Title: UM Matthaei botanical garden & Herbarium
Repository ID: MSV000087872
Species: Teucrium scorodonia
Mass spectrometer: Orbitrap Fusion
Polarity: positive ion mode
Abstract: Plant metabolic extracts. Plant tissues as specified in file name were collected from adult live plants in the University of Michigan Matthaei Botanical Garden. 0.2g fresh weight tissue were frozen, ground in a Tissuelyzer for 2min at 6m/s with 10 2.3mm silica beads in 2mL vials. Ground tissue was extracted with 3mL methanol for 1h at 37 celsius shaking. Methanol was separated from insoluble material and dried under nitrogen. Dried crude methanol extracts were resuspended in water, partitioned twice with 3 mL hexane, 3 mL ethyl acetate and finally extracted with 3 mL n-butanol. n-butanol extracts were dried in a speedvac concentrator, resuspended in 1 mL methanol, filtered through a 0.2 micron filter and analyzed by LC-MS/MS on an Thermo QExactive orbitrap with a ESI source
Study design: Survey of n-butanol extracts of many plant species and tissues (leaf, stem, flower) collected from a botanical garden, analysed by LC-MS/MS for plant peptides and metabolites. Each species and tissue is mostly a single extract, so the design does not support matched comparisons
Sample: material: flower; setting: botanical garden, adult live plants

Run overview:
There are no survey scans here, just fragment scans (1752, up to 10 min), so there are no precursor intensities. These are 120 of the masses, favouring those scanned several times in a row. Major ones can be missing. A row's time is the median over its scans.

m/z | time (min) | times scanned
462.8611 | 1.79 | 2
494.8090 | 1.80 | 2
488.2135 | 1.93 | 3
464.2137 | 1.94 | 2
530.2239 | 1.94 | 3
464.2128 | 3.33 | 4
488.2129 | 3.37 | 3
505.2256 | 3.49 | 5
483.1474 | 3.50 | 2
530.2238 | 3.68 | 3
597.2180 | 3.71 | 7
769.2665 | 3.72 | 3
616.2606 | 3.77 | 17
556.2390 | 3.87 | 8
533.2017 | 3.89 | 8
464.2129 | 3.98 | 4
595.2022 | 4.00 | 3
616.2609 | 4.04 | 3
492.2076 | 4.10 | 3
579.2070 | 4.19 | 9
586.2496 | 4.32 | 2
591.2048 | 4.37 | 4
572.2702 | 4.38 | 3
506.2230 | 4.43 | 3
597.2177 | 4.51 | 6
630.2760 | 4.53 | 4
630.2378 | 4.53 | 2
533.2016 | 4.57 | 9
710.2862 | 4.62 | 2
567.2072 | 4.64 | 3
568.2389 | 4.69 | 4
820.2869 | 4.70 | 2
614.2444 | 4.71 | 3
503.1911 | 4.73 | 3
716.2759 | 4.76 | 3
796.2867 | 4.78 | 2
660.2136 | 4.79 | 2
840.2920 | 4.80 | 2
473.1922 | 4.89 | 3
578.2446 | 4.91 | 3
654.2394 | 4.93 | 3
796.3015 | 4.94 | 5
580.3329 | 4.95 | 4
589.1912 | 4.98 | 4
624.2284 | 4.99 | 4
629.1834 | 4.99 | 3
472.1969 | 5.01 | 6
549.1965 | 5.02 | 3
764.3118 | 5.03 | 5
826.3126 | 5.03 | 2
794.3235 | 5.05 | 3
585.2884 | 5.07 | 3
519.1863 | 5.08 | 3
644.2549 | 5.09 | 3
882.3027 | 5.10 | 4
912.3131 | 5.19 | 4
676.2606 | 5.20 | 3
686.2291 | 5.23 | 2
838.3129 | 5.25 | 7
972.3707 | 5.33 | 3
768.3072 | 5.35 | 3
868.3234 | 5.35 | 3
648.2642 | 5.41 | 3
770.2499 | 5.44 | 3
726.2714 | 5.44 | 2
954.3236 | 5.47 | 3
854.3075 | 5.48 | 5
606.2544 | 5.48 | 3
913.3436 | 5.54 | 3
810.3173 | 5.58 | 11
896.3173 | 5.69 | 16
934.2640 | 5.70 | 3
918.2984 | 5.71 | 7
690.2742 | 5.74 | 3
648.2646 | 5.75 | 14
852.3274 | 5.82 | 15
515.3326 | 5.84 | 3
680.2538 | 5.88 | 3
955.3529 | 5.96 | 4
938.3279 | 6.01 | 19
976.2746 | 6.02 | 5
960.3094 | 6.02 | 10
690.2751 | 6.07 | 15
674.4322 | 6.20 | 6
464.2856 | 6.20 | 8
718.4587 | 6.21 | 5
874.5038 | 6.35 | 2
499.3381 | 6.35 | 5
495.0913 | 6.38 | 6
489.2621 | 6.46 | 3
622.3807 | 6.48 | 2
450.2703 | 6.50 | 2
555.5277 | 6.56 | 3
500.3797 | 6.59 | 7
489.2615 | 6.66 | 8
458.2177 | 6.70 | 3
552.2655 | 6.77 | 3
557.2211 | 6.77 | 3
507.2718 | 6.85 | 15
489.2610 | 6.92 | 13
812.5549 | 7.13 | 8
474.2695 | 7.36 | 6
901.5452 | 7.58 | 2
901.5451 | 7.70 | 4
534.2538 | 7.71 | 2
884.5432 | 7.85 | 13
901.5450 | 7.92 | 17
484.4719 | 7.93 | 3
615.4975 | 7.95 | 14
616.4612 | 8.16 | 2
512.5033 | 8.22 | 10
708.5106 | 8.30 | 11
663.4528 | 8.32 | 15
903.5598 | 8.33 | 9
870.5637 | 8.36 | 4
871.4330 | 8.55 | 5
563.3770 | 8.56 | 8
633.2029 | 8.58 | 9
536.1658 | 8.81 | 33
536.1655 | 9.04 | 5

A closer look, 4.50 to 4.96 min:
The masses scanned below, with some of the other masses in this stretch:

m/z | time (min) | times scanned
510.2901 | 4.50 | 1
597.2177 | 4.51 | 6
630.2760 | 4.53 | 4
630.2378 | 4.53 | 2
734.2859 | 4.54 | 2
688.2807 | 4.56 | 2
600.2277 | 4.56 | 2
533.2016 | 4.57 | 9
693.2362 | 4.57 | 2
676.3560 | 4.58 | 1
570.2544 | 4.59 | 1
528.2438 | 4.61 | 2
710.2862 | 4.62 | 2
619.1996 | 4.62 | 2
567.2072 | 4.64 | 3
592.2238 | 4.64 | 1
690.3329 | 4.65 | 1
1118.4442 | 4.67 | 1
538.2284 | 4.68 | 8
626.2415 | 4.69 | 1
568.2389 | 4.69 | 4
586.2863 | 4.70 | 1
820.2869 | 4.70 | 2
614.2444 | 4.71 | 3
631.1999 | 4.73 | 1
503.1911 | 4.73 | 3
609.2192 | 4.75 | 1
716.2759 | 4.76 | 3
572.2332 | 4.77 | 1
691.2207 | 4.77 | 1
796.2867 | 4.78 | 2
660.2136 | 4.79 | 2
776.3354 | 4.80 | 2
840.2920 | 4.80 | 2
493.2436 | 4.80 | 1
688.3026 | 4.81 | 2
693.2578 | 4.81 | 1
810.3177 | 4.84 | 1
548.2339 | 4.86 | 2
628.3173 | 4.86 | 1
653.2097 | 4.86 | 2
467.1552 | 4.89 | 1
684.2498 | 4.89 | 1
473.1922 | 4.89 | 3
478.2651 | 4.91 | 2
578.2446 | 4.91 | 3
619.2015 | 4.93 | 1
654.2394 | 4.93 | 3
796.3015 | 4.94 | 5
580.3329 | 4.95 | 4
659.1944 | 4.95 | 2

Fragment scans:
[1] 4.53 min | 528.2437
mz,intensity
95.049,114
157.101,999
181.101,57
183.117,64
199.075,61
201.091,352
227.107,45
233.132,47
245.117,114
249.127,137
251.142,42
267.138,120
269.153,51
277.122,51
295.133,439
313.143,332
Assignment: Ion C25H38NO11+, likely [M+NH4]+ of C25H34O11; structure open.
Peaks: m/z 95.049 C6H7O+; m/z 157.101 C12H13+; m/z 181.101 C14H13+; m/z 183.117 C14H15+; m/z 199.075 C13H11O2+; m/z 201.091 C13H13O2+; m/z 227.107 C15H15O2+; m/z 233.132 C18H17+; m/z 245.117 C15H17O3+; m/z 249.127 C18H17O+; m/z 251.142 C18H19O+; m/z 267.138 C18H19O2+; m/z 269.153 C18H21O2+; m/z 277.122 C19H17O2+

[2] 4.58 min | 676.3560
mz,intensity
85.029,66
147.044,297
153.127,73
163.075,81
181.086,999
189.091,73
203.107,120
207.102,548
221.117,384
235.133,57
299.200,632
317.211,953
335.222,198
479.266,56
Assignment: Ion C32H54NO14+, likely [M+NH4]+ of C32H50O14; structure open. Class: Prenol lipids.
Peaks: m/z 85.029 C4H5O2+; m/z 147.044 C9H7O2+; m/z 153.127 C10H17O+; m/z 163.075 C10H11O2+; m/z 181.086 C10H13O3+; m/z 189.091 C12H13O2+; m/z 203.107 C13H15O2+; m/z 207.102 C12H15O3+; m/z 221.117 C13H17O3+; m/z 235.133 C14H19O3+; m/z 299.200 C20H27O2+; m/z 317.211 C20H29O3+; m/z 335.222 C20H31O4+; m/z 479.266 C26H39O8+

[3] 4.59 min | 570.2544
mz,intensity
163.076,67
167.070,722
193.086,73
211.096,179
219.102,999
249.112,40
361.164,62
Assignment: Ion C27H40NO12+, likely [M+NH4]+ of C27H36O12; structure open.
Peaks: m/z 163.076 C10H11O2+; m/z 167.070 C9H11O3+; m/z 193.086 C11H13O3+; m/z 211.096 C11H15O4+; m/z 219.102 C13H15O3+; m/z 249.112 C14H17O4+; m/z 361.164 C20H25O6+

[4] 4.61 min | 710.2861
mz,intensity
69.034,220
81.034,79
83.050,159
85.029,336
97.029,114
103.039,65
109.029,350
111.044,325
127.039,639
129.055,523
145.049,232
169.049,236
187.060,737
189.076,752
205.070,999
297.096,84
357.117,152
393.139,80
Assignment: Ion C30H48NO18+, likely [M+NH4]+ of C30H44O18; structure open.
Peaks: m/z 69.034 C4H5O+; m/z 81.034 C5H5O+; m/z 83.050 C5H7O+; m/z 85.029 C4H5O2+; m/z 97.029 C5H5O2+; m/z 103.039 C4H7O3+; m/z 109.029 C6H5O2+; m/z 111.044 C6H7O2+; m/z 127.039 C6H7O3+; m/z 129.055 C6H9O3+; m/z 145.049 C6H9O4+; m/z 169.049 C8H9O4+; m/z 187.060 C8H11O5+; m/z 189.076 C8H13O5+; m/z 205.070 C8H13O6+; m/z 297.096 C14H17O7+; m/z 357.117 C16H21O9+; m/z 393.139 C16H25O11+

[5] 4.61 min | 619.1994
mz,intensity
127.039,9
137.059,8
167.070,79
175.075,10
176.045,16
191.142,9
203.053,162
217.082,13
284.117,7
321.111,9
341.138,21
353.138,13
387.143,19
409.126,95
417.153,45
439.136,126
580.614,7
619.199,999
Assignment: Ion C28H36NaO14+, likely [M+Na]+ of C28H36O14; structure open. Class: Lignan glycosides.
Peaks: m/z 127.039 C6H7O3+; m/z 137.059 C8H9O2+; m/z 167.070 C9H11O3+; m/z 175.075 C11H11O2+; m/z 191.142 C13H19O+; m/z 203.053 C6H12NaO6+; m/z 353.138 C21H21O5+; m/z 409.126 C21H22NaO7+; m/z 439.136 C22H24NaO8+; m/z 619.199 C28H36NaO14+ (precursor)
Candidates for C28H36O14 [M+Na]+, with the chance of each: 0.13 COc1cc(C2OC(OC3OC(CO)C(O)C(O)C3O)C3C(c4cc(OC)c(O)c(OC)c4)OCC23)cc(OC)c1O (in silico); 0.09 COc1cc(C(=O)C2COC(c3cc(OC)c(O)c(OC)c3)C2COC2OC(CO)C(O)C(O)C2O)cc(OC)c1O; 0.03 COc1cc(CC2C(=O)OCC2C(OC2OC(CO)C(O)C(O)C2O)c2cc(OC)c(O)c(OC)c2)cc(OC)c1O (in silico); 0.75 not listed

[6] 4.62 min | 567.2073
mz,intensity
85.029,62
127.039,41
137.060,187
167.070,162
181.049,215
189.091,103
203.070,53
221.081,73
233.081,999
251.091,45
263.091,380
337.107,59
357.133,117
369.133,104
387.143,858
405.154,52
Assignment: Ion C27H35O13+, likely [M+H]+ of C27H34O13; structure open. Class: Lignan glycosides.
Peaks: m/z 85.029 C4H5O2+; m/z 127.039 C6H7O3+; m/z 137.060 C8H9O2+; m/z 167.070 C9H11O3+; m/z 181.049 C9H9O4+; m/z 189.091 C12H13O2+; m/z 203.070 C12H11O3+; m/z 221.081 C12H13O4+; m/z 233.081 C13H13O4+; m/z 251.091 C13H15O5+; m/z 263.091 C14H15O5+; m/z 357.133 C20H21O6+; m/z 369.133 C21H21O6+; m/z 387.143 C21H23O7+; m/z 405.154 C21H25O8+
Candidates for C27H34O13 [M+H]+, with the chance of each: 0.19 Fraxiresinol 1-O-glucoside, COc1cc(C2OCC3(OC4OC(CO)C(O)C(O)C4O)C(c4cc(OC)c(O)c(OC)c4)OCC23)ccc1O; 0.03 COc1cc(CC2C(=O)OCC2C(O)c2cc(OC)c(OC3OC(CO)C(O)C(O)C3O)c(OC)c2)ccc1O; 0.78 not listed

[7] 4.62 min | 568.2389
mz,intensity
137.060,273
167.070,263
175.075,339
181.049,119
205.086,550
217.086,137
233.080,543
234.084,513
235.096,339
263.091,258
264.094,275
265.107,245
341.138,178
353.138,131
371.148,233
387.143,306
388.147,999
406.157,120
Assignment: The ion is C27H38NO12+.
Peaks: m/z 137.060 C8H9O2+; m/z 167.070 C9H11O3+; m/z 175.075 C11H11O2+; m/z 181.049 C9H9O4+; m/z 205.086 C12H13O3+; m/z 217.086 C13H13O3+; m/z 233.080 C13H13O4+; m/z 235.096 C13H15O4+; m/z 263.091 C14H15O5+; m/z 264.094 C21H12+•; m/z 265.107 C14H17O5+; m/z 341.138 C20H21O5+; m/z 371.148 C21H23O6+; m/z 387.143 C21H23O7+; m/z 388.147 C13H26NO12+

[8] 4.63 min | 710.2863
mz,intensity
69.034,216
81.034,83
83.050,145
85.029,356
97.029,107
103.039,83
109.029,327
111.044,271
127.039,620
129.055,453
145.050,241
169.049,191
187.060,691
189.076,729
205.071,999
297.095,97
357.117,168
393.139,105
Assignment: Ion C30H48NO18+, likely [M+NH4]+ of C30H44O18; structure open.
Peaks: m/z 69.034 C4H5O+; m/z 81.034 C5H5O+; m/z 83.050 C5H7O+; m/z 85.029 C4H5O2+; m/z 97.029 C5H5O2+; m/z 103.039 C4H7O3+; m/z 109.029 C6H5O2+; m/z 111.044 C6H7O2+; m/z 127.039 C6H7O3+; m/z 129.055 C6H9O3+; m/z 145.050 C6H9O4+; m/z 169.049 C8H9O4+; m/z 187.060 C8H11O5+; m/z 189.076 C8H13O5+; m/z 205.071 C8H13O6+; m/z 357.117 C16H21O9+; m/z 393.139 C16H25O11+

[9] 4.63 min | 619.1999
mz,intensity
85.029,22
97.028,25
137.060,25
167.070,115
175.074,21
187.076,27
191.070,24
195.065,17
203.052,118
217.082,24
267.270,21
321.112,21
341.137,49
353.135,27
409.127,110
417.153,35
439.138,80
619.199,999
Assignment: Ion C28H36NaO14+, likely [M+Na]+ of C28H36O14; structure open. Class: Lignan glycosides.
Peaks: m/z 85.029 C4H5O2+; m/z 97.028 C5H5O2+; m/z 137.060 C8H9O2+; m/z 167.070 C9H11O3+; m/z 187.076 C12H11O2+; m/z 191.070 C11H11O3+; m/z 195.065 C10H11O4+; m/z 203.052 C6H12NaO6+; m/z 321.112 C20H17O4+; m/z 341.137 C18H22NaO5+; m/z 353.135 C19H22NaO5+; m/z 409.127 C21H22NaO7+; m/z 439.138 C22H24NaO8+; m/z 619.199 C28H36NaO14+ (precursor)
Candidates for C28H36O14 [M+Na]+, with the chance of each: 0.13 COc1cc(C2OC(OC3OC(CO)C(O)C(O)C3O)C3C(c4cc(OC)c(O)c(OC)c4)OCC23)cc(OC)c1O (in silico); 0.09 COc1cc(C(=O)C2COC(c3cc(OC)c(O)c(OC)c3)C2COC2OC(CO)C(O)C(O)C2O)cc(OC)c1O; 0.03 COc1cc(CC2C(=O)OCC2C(OC2OC(CO)C(O)C(O)C2O)c2cc(OC)c(O)c(OC)c2)cc(OC)c1O (in silico); 0.75 not listed

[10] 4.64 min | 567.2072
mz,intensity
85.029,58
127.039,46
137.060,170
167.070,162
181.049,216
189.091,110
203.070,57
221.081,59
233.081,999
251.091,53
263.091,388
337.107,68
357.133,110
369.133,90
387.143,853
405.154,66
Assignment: Ion C27H35O13+, likely [M+H]+ of C27H34O13; structure open. Class: Lignan glycosides.
Peaks: m/z 85.029 C4H5O2+; m/z 127.039 C6H7O3+; m/z 137.060 C8H9O2+; m/z 167.070 C9H11O3+; m/z 181.049 C9H9O4+; m/z 189.091 C12H13O2+; m/z 203.070 C12H11O3+; m/z 221.081 C12H13O4+; m/z 233.081 C13H13O4+; m/z 251.091 C13H15O5+; m/z 263.091 C14H15O5+; m/z 357.133 C20H21O6+; m/z 369.133 C21H21O6+; m/z 387.143 C21H23O7+; m/z 405.154 C21H25O8+
Candidates for C27H34O13 [M+H]+, with the chance of each: 0.19 Fraxiresinol 1-O-glucoside, COc1cc(C2OCC3(OC4OC(CO)C(O)C(O)C4O)C(c4cc(OC)c(O)c(OC)c4)OCC23)ccc1O; 0.03 COc1cc(CC2C(=O)OCC2C(O)c2cc(OC)c(OC3OC(CO)C(O)C(O)C3O)c(OC)c2)ccc1O; 0.78 not listed

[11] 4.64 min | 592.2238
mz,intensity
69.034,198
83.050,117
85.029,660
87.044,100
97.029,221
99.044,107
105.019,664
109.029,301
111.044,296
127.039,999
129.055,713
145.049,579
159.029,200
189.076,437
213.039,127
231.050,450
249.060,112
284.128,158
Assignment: Ion C25H38NO15+, likely [M+NH4]+ of C25H34O15; structure open.
Peaks: m/z 69.034 C4H5O+; m/z 83.050 C5H7O+; m/z 85.029 C4H5O2+; m/z 87.044 C4H7O2+; m/z 97.029 C5H5O2+; m/z 99.044 C5H7O2+; m/z 105.019 C3H5O4+; m/z 109.029 C6H5O2+; m/z 111.044 C6H7O2+; m/z 127.039 C6H7O3+; m/z 129.055 C6H9O3+; m/z 145.049 C6H9O4+; m/z 159.029 C6H7O5+; m/z 189.076 C8H13O5+; m/z 213.039 C9H9O6+; m/z 231.050 C9H11O7+; m/z 249.060 C9H13O8+; m/z 284.128 C17H18NO3+

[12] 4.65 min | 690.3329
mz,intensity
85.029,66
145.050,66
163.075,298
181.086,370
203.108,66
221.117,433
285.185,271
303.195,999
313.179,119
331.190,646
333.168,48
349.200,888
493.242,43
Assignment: Ion C32H52NO15+, likely [M+NH4]+ of C32H48O15; structure open. Class: Prenol lipids.
Peaks: m/z 85.029 C4H5O2+; m/z 145.050 C6H9O4+; m/z 163.075 C10H11O2+; m/z 181.086 C10H13O3+; m/z 203.108 C13H15O2+; m/z 221.117 C13H17O3+; m/z 285.185 C19H25O2+; m/z 303.195 C19H27O3+; m/z 313.179 C20H25O3+; m/z 331.190 C20H27O4+; m/z 333.168 C19H25O5+; m/z 349.200 C20H29O5+; m/z 493.242 C26H37O9+
Candidates for C32H48O15 [M+NH4]+, with the chance of each: 0.11 CC(CO)c1cc2c(c(O)c1OC1OC(CO)C(O)C(O)C1O)C1(C)CCCC(C)(C(=O)OC3OC(CO)C(O)C(O)C3O)C1CC2; 0.89 not listed

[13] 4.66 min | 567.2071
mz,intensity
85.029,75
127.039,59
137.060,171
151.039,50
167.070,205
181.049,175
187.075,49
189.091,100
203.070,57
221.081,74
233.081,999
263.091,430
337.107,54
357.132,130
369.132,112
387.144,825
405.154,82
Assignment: The ion is C27H35O13+. Class: Lignan glycosides.
Peaks: m/z 85.029 C4H5O2+; m/z 127.039 C6H7O3+; m/z 137.060 C8H9O2+; m/z 151.039 C8H7O3+; m/z 167.070 C9H11O3+; m/z 181.049 C9H9O4+; m/z 187.075 C12H11O2+; m/z 189.091 C12H13O2+; m/z 203.070 C12H11O3+; m/z 221.081 C12H13O4+; m/z 233.081 C13H13O4+; m/z 263.091 C14H15O5+; m/z 357.132 C20H21O6+; m/z 369.132 C21H21O6+; m/z 387.144 C21H23O7+; m/z 405.154 C21H25O8+

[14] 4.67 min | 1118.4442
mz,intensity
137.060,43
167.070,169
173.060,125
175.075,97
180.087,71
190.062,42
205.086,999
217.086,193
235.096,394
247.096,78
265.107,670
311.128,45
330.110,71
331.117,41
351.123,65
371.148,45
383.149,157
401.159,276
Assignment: Ion C54H72NO24+, likely [2M+NH4]+ of C27H34O12; structure open. Class: Lignan glycosides. This ion alone may not settle the call.
Peaks: m/z 137.060 C8H9O2+; m/z 167.070 C9H11O3+; m/z 173.060 C11H9O2+; m/z 175.075 C11H11O2+; m/z 180.087 C6H14NO5+; m/z 205.086 C12H13O3+; m/z 217.086 C13H13O3+; m/z 235.096 C13H15O4+; m/z 247.096 C14H15O4+; m/z 265.107 C14H17O5+; m/z 311.128 C19H19O4+; m/z 331.117 C18H19O6+; m/z 351.123 C21H19O5+; m/z 371.148 C21H23O6+; m/z 383.149 C22H23O6+; m/z 401.159 C22H25O7+

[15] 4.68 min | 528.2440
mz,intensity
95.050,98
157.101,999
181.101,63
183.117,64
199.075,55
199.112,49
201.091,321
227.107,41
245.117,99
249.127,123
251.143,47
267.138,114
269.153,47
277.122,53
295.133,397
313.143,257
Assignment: Ion C25H38NO11+, likely [M+NH4]+ of C25H34O11; structure open.
Peaks: m/z 95.050 C6H7O+; m/z 157.101 C12H13+; m/z 181.101 C14H13+; m/z 183.117 C14H15+; m/z 199.075 C13H11O2+; m/z 199.112 C14H15O+; m/z 201.091 C13H13O2+; m/z 227.107 C15H15O2+; m/z 245.117 C15H17O3+; m/z 249.127 C18H17O+; m/z 251.143 C18H19O+; m/z 267.138 C18H19O2+; m/z 269.153 C18H21O2+; m/z 277.122 C19H17O2+

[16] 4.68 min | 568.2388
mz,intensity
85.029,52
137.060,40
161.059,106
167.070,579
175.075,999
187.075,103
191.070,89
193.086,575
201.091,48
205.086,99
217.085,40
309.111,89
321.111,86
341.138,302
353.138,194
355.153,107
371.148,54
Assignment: Tentatively COc1cc(C2Oc3c(OC)cc(C=CCO)cc3C2COC2OC(CO)C(O)C(O)C2O)cc(OC)c1O or a related isomer (C27H34O12, [M+NH4]+).
Peaks: m/z 85.029 C4H5O2+; m/z 137.060 C8H9O2+; m/z 161.059 C10H9O2+; m/z 167.070 C9H11O3+; m/z 175.075 C11H11O2+; m/z 187.075 C12H11O2+; m/z 191.070 C11H11O3+; m/z 193.086 C11H13O3+; m/z 201.091 C13H13O2+; m/z 205.086 C12H13O3+; m/z 217.085 C13H13O3+; m/z 309.111 C19H17O4+; m/z 341.138 C20H21O5+; m/z 355.153 C21H23O5+; m/z 371.148 C21H23O6+

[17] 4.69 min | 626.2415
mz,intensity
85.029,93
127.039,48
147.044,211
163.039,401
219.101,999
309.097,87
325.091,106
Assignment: Ion C29H40NO14+, likely [M+NH4]+ of C29H36O14; structure open. This ion alone may not settle the call.
Peaks: m/z 85.029 C4H5O2+; m/z 127.039 C6H7O3+; m/z 147.044 C9H7O2+; m/z 163.039 C9H7O3+; m/z 219.101 C13H15O3+; m/z 309.097 C15H17O7+; m/z 325.091 C15H17O8+

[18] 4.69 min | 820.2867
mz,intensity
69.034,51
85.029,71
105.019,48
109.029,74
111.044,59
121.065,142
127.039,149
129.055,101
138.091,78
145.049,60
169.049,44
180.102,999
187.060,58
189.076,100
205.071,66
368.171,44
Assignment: Tentative composition C35H50NO21+.
Peaks: m/z 69.034 C4H5O+; m/z 85.029 C4H5O2+; m/z 105.019 C3H5O4+; m/z 109.029 C6H5O2+; m/z 111.044 C6H7O2+; m/z 121.065 C8H9O+; m/z 127.039 C6H7O3+; m/z 129.055 C6H9O3+; m/z 138.091 C8H12NO+; m/z 145.049 C6H9O4+; m/z 169.049 C8H9O4+; m/z 180.102 C10H14NO2+; m/z 187.060 C8H11O5+; m/z 189.076 C8H13O5+; m/z 205.071 C8H13O6+; m/z 368.171 C18H26NO7+

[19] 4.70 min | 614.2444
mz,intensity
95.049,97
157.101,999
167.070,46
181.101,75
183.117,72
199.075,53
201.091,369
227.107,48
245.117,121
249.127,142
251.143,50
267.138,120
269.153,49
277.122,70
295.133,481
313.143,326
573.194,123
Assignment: Ion C28H40NO14+, likely [M+NH4]+ of C28H36O14; structure open.
Peaks: m/z 95.049 C6H7O+; m/z 157.101 C12H13+; m/z 167.070 C9H11O3+; m/z 181.101 C14H13+; m/z 183.117 C14H15+; m/z 199.075 C13H11O2+; m/z 201.091 C13H13O2+; m/z 227.107 C15H15O2+; m/z 245.117 C15H17O3+; m/z 249.127 C18H17O+; m/z 251.143 C18H19O+; m/z 267.138 C18H19O2+; m/z 269.153 C18H21O2+; m/z 277.122 C19H17O2+; m/z 295.133 C19H19O3+; m/z 313.143 C19H21O4+

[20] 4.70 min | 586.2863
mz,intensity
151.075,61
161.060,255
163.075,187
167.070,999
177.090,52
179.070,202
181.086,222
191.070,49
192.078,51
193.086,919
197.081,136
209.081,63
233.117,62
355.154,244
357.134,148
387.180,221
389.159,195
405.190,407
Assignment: Ion C28H44NO12+, likely [M+NH4]+ of C28H40O12; structure open. Class: Lignan glycosides.
Peaks: m/z 151.075 C9H11O2+; m/z 161.060 C10H9O2+; m/z 163.075 C10H11O2+; m/z 167.070 C9H11O3+; m/z 177.090 C11H13O2+; m/z 179.070 C10H11O3+; m/z 181.086 C10H13O3+; m/z 191.070 C11H11O3+; m/z 193.086 C11H13O3+; m/z 197.081 C10H13O4+; m/z 209.081 C11H13O4+; m/z 233.117 C14H17O3+; m/z 405.190 C22H29O7+
Candidates for C28H40O12 [M+NH4]+, with the chance of each: 0.45 COc1cc(CC(CO)C(COC2OC(C)C(O)C(O)C2O)Cc2cc(OC)c(O)c(OC)c2)cc(OC)c1O; 0.55 not listed

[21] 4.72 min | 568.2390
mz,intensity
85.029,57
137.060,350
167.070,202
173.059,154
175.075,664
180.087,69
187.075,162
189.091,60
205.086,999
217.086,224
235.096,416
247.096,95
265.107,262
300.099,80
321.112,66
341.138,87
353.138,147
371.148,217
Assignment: Tentatively Isoeucommin A, COc1cc(C2OCC3C(c4cc(OC)c(O)c(OC)c4)OCC23)ccc1OC1OC(CO)C(O)C(O)C1O or a related isomer (C27H34O12, [M+NH4]+). Class: Lignan glycosides.
Peaks: m/z 85.029 C4H5O2+; m/z 137.060 C8H9O2+; m/z 167.070 C9H11O3+; m/z 173.059 C11H9O2+; m/z 175.075 C11H11O2+; m/z 180.087 C6H14NO5+; m/z 187.075 C12H11O2+; m/z 189.091 C12H13O2+; m/z 205.086 C12H13O3+; m/z 217.086 C13H13O3+; m/z 235.096 C13H15O4+; m/z 247.096 C14H15O4+; m/z 265.107 C14H17O5+; m/z 341.138 C20H21O5+; m/z 371.148 C21H23O6+
Candidates for C27H34O12 [M+NH4]+, with the chance of each: 0.26 Isoeucommin A, COc1cc(C2OCC3C(c4cc(OC)c(O)c(OC)c4)OCC23)ccc1OC1OC(CO)C(O)C(O)C1O; 0.11 Eucommin A, COc1cc(C2OCC3C(c4cc(OC)c(OC5OC(CO)C(O)C(O)C5O)c(OC)c4)OCC23)ccc1O; 0.63 not listed

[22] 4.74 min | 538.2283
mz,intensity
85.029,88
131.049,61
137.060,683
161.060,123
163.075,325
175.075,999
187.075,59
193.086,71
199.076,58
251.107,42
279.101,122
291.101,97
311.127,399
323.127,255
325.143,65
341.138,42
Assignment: Tentatively COc1cc(C2Oc3c(OC)cc(C=CCO)cc3C2COC2OC(CO)C(O)C(O)C2O)ccc1O or a related isomer (C26H32O11, [M+NH4]+). Class: 2-arylbenzofuran flavonoids.
Peaks: m/z 85.029 C4H5O2+; m/z 131.049 C9H7O+; m/z 137.060 C8H9O2+; m/z 161.060 C10H9O2+; m/z 163.075 C10H11O2+; m/z 175.075 C11H11O2+; m/z 187.075 C12H11O2+; m/z 193.086 C11H13O3+; m/z 199.076 C13H11O2+; m/z 251.107 C17H15O2+; m/z 279.101 C18H15O3+; m/z 291.101 C19H15O3+; m/z 311.127 C19H19O4+; m/z 325.143 C20H21O4+; m/z 341.138 C20H21O5+

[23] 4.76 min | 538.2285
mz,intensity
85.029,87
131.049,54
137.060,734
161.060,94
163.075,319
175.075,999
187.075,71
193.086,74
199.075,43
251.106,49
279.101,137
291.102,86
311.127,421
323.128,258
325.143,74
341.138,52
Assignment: Tentatively COc1cc(C2Oc3c(OC)cc(C=CCO)cc3C2COC2OC(CO)C(O)C(O)C2O)ccc1O or a related isomer (C26H32O11, [M+NH4]+).
Peaks: m/z 85.029 C4H5O2+; m/z 131.049 C9H7O+; m/z 137.060 C8H9O2+; m/z 161.060 C10H9O2+; m/z 163.075 C10H11O2+; m/z 175.075 C11H11O2+; m/z 187.075 C12H11O2+; m/z 193.086 C11H13O3+; m/z 199.075 C13H11O2+; m/z 251.106 C17H15O2+; m/z 279.101 C18H15O3+; m/z 291.102 C19H15O3+; m/z 311.127 C19H19O4+; m/z 325.143 C20H21O4+; m/z 341.138 C20H21O5+

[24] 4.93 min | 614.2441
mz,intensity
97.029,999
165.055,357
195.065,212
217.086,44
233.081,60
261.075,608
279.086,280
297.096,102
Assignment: Tentatively COc1ccc(C(=O)OCC2(O)COC(OCC3OC(OCCc4ccc(O)cc4)C(O)C(O)C3O)C2O)cc1OC or a related isomer (C28H36O14, [M+NH4]+). Class: Tannins.
Peaks: m/z 97.029 C5H5O2+; m/z 165.055 C9H9O3+; m/z 195.065 C10H11O4+; m/z 217.086 C13H13O3+; m/z 233.081 C13H13O4+; m/z 261.075 C14H13O5+; m/z 279.086 C14H15O6+; m/z 297.096 C14H17O7+
Candidates for C28H36O14 [M+NH4]+, with the chance of each: 0.21 COc1ccc(C(=O)OCC2(O)COC(OCC3OC(OCCc4ccc(O)cc4)C(O)C(O)C3O)C2O)cc1OC; 0.79 not listed

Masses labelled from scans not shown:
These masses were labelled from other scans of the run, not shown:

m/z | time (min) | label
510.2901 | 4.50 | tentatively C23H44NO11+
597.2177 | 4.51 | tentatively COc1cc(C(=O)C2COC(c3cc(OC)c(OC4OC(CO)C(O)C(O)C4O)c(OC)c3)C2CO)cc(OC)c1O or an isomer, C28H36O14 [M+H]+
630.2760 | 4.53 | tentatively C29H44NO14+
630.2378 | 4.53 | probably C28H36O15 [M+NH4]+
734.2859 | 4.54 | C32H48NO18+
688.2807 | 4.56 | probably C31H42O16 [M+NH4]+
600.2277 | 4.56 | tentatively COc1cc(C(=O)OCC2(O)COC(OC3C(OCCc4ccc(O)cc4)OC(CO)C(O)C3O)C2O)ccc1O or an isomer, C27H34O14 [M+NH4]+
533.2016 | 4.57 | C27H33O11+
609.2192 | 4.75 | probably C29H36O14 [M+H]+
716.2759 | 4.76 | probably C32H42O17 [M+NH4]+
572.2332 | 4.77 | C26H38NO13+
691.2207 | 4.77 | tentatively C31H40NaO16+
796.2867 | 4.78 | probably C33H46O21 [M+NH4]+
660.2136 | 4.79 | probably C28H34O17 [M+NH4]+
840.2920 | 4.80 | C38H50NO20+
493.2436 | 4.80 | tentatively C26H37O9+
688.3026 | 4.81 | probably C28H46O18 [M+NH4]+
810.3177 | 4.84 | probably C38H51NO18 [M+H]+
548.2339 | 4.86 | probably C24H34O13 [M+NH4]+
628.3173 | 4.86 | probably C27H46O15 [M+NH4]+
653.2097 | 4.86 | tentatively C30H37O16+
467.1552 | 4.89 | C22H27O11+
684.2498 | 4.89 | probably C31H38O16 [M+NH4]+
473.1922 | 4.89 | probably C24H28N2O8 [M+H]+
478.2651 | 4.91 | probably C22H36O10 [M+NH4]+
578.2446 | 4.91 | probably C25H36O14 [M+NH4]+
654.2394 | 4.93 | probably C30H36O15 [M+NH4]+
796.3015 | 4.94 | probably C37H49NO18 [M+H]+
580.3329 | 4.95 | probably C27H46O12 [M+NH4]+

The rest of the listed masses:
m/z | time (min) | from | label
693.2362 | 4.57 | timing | probably [M+Na]+ of the molecule that gives 688.2807 (C31H42O16)
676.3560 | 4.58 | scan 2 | probably C32H50O14 [M+NH4]+
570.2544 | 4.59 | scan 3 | probably C27H36O12 [M+NH4]+
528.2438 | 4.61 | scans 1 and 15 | probably C25H34O11 [M+NH4]+
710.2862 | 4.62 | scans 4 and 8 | probably C30H44O18 [M+NH4]+
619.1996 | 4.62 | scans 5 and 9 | probably C28H36O14 [M+Na]+
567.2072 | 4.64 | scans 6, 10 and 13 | probably C27H34O13 [M+H]+
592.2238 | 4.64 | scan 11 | probably C25H34O15 [M+NH4]+
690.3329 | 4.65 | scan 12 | probably C32H48O15 [M+NH4]+
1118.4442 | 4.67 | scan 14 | probably C27H34O12 [2M+NH4]+
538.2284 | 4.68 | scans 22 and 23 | tentatively COc1cc(C2Oc3c(OC)cc(C=CCO)cc3C2COC2OC(CO)C(O)C(O)C2O)ccc1O or an isomer, C26H32O11 [M+NH4]+
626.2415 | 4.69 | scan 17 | probably C29H36O14 [M+NH4]+
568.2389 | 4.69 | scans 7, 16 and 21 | tentatively COc1cc(C2Oc3c(OC)cc(C=CCO)cc3C2COC2OC(CO)C(O)C(O)C2O)cc(OC)c1O or an isomer, C27H34O12 [M+NH4]+
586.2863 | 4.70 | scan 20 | probably C28H40O12 [M+NH4]+
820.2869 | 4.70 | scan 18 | tentatively C35H50NO21+
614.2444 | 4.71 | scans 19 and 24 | tentatively COc1ccc(C(=O)OCC2(O)COC(OCC3OC(OCCc4ccc(O)cc4)C(O)C(O)C3O)C2O)cc1OC or an isomer, C28H36O14 [M+NH4]+
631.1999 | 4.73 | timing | probably [M+Na]+ of the molecule that gives 609.2192 (C29H36O14)
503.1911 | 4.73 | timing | probably [M+H-H2O]+ of the molecule that gives 538.2284 (C26H32O11)
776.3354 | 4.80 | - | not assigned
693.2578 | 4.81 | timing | probably [M+Na]+ of the molecule that gives 688.3026 (C28H46O18)
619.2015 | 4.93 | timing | probably [M+H-H2O]+ of the molecule that gives 654.2394 (C30H36O15)
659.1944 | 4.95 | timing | probably [M+Na]+ of the molecule that gives 654.2394 (C30H36O15)

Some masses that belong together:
- At 4.56 min, 2 masses probably come from one molecule, C31H42O16: 688.2807 [M+NH4]+ and 693.2362 [M+Na]+.
- At 4.68 min, 2 masses probably come from one molecule, tentatively COc1cc(C2Oc3c(OC)cc(C=CCO)cc3C2COC2OC(CO)C(O)C(O)C2O)ccc1O or an isomer (C26H32O11): 538.2284 [M+NH4]+ and 503.1911 [M+H-H2O]+.
- At 4.75 min, 2 masses probably come from one molecule, C29H36O14: 609.2192 [M+H]+ and 631.1999 [M+Na]+.
- At 4.81 min, 2 masses probably come from one molecule, C28H46O18: 688.3026 [M+NH4]+ and 693.2578 [M+Na]+.
- At 4.93 min, 3 masses probably come from one molecule, C30H36O15: 654.2394 [M+NH4]+, 659.1944 [M+Na]+ and 619.2015 [M+H-H2O]+.